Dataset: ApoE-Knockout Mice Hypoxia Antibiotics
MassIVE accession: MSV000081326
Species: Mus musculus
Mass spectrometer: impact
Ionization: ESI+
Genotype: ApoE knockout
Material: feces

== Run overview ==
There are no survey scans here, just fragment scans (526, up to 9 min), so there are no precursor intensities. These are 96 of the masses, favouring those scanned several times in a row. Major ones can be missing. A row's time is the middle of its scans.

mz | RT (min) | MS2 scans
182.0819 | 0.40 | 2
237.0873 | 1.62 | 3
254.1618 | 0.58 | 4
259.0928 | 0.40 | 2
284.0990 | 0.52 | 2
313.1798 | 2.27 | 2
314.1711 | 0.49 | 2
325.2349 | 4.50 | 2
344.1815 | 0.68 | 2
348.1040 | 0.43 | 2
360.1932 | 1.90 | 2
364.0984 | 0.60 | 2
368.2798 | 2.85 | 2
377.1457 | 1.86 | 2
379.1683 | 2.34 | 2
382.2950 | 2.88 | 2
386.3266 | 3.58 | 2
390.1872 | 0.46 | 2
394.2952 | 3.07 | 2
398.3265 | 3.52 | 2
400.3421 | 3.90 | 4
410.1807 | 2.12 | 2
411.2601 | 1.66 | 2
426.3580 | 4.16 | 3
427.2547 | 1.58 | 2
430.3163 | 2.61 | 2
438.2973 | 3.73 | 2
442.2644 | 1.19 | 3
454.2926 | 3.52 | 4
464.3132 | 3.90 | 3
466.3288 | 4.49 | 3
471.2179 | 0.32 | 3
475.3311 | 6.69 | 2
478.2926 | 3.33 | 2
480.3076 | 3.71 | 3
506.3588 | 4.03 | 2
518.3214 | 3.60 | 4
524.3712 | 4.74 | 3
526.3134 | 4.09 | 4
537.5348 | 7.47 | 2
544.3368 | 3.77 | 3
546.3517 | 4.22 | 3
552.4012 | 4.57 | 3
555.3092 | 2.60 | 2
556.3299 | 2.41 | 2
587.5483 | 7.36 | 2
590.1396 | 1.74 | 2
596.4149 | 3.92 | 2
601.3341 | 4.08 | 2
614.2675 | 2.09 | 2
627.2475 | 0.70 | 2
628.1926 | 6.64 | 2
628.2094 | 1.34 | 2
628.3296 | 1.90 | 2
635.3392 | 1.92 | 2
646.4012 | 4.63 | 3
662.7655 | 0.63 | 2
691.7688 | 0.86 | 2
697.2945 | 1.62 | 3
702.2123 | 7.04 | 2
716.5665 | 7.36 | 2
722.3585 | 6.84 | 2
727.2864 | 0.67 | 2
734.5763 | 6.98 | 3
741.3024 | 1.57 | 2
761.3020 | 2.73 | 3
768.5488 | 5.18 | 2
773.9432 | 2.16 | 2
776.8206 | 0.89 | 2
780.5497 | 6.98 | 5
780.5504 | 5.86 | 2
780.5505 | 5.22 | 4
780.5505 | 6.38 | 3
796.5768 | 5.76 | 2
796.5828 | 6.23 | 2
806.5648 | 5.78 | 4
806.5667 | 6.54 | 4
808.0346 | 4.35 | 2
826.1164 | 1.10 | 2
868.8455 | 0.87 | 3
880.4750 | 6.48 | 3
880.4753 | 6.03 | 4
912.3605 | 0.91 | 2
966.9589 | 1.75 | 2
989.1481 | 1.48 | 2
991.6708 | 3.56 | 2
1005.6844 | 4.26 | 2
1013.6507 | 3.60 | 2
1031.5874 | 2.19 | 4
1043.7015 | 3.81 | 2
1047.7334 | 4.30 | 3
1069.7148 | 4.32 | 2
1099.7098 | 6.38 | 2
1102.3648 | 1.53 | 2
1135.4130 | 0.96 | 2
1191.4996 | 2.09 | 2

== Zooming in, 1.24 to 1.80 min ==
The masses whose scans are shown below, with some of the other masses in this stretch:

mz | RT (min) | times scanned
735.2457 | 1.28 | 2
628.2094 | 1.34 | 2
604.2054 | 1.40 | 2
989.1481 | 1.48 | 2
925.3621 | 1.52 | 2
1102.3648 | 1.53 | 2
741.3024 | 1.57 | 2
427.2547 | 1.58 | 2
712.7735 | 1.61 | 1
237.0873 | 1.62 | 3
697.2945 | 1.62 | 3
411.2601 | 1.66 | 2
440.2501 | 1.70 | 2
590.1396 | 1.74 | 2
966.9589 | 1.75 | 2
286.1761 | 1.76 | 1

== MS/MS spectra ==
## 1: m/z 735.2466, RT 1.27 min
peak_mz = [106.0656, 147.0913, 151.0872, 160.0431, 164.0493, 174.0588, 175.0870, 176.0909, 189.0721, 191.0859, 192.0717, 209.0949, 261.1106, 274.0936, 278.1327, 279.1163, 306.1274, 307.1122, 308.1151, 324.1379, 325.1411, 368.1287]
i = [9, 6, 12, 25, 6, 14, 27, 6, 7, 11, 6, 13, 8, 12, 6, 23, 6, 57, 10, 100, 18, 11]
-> Ion formula probably C32H43N6O10S2+. Estimated probability 0.89. Class: Carboxylic acids and derivatives.
Fragment ions: 106.0656 = C7H8N+ | 147.0913 = C9H11N2+ | 151.0872 = C8H11N2O+ | 160.0431 = C6H10NO2S+ | 174.0588 = C7H12NO2S+ | 175.0870 = C10H11N2O+ | 278.1327 = C14H20N3OS+

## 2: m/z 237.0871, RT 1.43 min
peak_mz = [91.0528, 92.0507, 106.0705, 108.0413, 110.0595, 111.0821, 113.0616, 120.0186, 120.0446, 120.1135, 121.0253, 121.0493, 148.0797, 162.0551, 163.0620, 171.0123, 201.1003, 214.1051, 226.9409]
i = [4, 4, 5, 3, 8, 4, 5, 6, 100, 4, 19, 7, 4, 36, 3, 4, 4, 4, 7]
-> [M+H]+ of C11H12N2O4, probably 2-[(4-acetamidobenzoyl)amino]acetic acid, CC(=O)Nc1ccc(C(=O)NCC(=O)O)cc1. Estimated probability 0.73. Class: Benzene and substituted derivatives.
Possible structures for C11H12N2O4 [M+H]+ (probability): 2-[(4-acetamidobenzoyl)amino]acetic acid, CC(=O)Nc1ccc(C(=O)NCC(=O)O)cc1 (73%) | other (27%)
Fragment ions: 110.0595 = C6H8NO+ | 120.0446 = C7H6NO+ | 121.0253 = C2H5N2O4+ | 162.0551 = C9H8NO2+ from *C(=O)c1ccc(NC(C)=O)cc1

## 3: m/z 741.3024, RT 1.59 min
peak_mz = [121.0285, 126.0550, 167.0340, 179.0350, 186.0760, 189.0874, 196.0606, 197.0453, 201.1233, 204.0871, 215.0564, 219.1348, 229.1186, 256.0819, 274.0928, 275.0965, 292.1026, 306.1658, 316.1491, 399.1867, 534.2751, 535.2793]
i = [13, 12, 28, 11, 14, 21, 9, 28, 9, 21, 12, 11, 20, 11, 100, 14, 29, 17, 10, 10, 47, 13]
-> Formula candidates: C29H49N4O18+, score 0.13.

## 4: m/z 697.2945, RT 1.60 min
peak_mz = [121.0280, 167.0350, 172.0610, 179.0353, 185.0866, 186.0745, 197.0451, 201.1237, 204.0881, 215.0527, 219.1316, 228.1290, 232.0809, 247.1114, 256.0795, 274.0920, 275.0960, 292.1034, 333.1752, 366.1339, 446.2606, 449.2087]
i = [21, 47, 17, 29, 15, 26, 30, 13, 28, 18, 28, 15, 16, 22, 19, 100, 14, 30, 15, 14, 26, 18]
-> No confident match or formula.

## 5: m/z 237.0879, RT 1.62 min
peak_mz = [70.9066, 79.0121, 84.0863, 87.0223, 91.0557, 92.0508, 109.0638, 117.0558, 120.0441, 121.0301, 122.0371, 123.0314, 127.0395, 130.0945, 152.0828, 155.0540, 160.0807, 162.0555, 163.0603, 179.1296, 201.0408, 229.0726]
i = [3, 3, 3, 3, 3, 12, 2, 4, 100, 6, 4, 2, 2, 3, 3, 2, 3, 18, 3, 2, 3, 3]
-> [M+H]+ of C11H12N2O4, probably 2-[(4-acetamidobenzoyl)amino]acetic acid, CC(=O)Nc1ccc(C(=O)NCC(=O)O)cc1. Estimated probability 0.70. Class: Benzene and substituted derivatives.
Possible structures for C11H12N2O4 [M+H]+ (probability): 2-[(4-acetamidobenzoyl)amino]acetic acid, CC(=O)Nc1ccc(C(=O)NCC(=O)O)cc1 (70%) | other (30%)
Fragment ions: 92.0508 = C6H6N+ | 120.0441 = C7H6NO+ | 162.0555 = C9H8NO2+ from *C(=O)c1ccc(NC(C)=O)cc1

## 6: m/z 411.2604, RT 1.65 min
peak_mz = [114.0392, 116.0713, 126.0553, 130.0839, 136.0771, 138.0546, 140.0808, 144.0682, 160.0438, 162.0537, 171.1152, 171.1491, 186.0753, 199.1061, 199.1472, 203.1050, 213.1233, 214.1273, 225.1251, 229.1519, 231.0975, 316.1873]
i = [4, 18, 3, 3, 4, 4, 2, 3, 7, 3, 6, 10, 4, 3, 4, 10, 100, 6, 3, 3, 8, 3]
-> [M+H]+ of C20H34N4O5; a weak lead is CC(C)C(N)C(=O)NC(C(=O)N1CCCC1C(=O)N1CCCC1C(=O)O)C(C)C or something close to it. Estimated probability 0.69.
Fragment ions: 116.0713 = C5H10NO2+ | 138.0546 = C7H8NO2+ | 171.1491 = C9H19N2O+ | 213.1233 = C10H17N2O3+ | 231.0975 = C9H15N2O5+

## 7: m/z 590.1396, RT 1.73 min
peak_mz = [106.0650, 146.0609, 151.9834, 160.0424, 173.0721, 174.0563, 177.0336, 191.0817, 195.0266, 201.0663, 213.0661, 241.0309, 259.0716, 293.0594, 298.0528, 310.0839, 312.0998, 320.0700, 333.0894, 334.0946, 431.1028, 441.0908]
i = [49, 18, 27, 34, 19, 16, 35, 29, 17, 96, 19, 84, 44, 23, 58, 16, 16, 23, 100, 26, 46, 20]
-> Likely formula C22H31N5O8S3 ([M+H]+, ion C22H32N5O8S3+). Estimated probability 0.82.
Possible structures for C22H31N5O8S3 [M+H]+ (probability): CC1(C)SC(C(NC(=O)C(N)c2ccccc2)C(=O)NC(CSSCC(N)C(=O)O)C(=O)O)NC1C(=O)O (in silico) (21%) | other (79%)
Fragment ions: 106.0650 = C7H8N+ | 146.0609 = C9H8NO+ | 160.0424 = C6H10NO2S+ | 173.0721 = C10H9N2O+ | 174.0563 = C10H8NO2+ | 191.0817 = C10H11N2O2+

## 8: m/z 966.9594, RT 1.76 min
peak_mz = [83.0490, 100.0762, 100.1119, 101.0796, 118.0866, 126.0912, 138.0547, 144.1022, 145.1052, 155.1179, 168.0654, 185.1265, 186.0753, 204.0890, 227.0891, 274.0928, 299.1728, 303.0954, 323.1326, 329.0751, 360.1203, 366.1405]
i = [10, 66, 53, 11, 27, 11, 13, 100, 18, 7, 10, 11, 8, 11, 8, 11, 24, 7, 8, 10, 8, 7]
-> Small ions: 118.0866 C5H12NO2+, 100.1119 C6H14N+.

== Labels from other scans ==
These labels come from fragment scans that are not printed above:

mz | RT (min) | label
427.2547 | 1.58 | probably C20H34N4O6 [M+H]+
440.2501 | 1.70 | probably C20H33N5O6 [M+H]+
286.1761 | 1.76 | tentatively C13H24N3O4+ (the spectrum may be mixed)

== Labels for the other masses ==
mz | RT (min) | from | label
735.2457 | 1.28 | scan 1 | tentatively C32H43N6O10S2+
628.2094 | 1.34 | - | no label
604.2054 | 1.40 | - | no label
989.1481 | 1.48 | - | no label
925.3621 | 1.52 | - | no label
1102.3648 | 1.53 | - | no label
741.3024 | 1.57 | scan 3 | no label
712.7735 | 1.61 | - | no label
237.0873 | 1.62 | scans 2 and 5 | likely 2-[(4-acetamidobenzoyl)amino]acetic acid, C11H12N2O4 [M+H]+
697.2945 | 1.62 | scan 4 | no label
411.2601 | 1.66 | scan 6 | tentatively CC(C)C(N)C(=O)NC(C(=O)N1CCCC1C(=O)N1CCCC1C(=O)O)C(C)C or an isomer, C20H34N4O5 [M+H]+
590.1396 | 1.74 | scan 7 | probably C22H31N5O8S3 [M+H]+
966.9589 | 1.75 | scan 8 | no label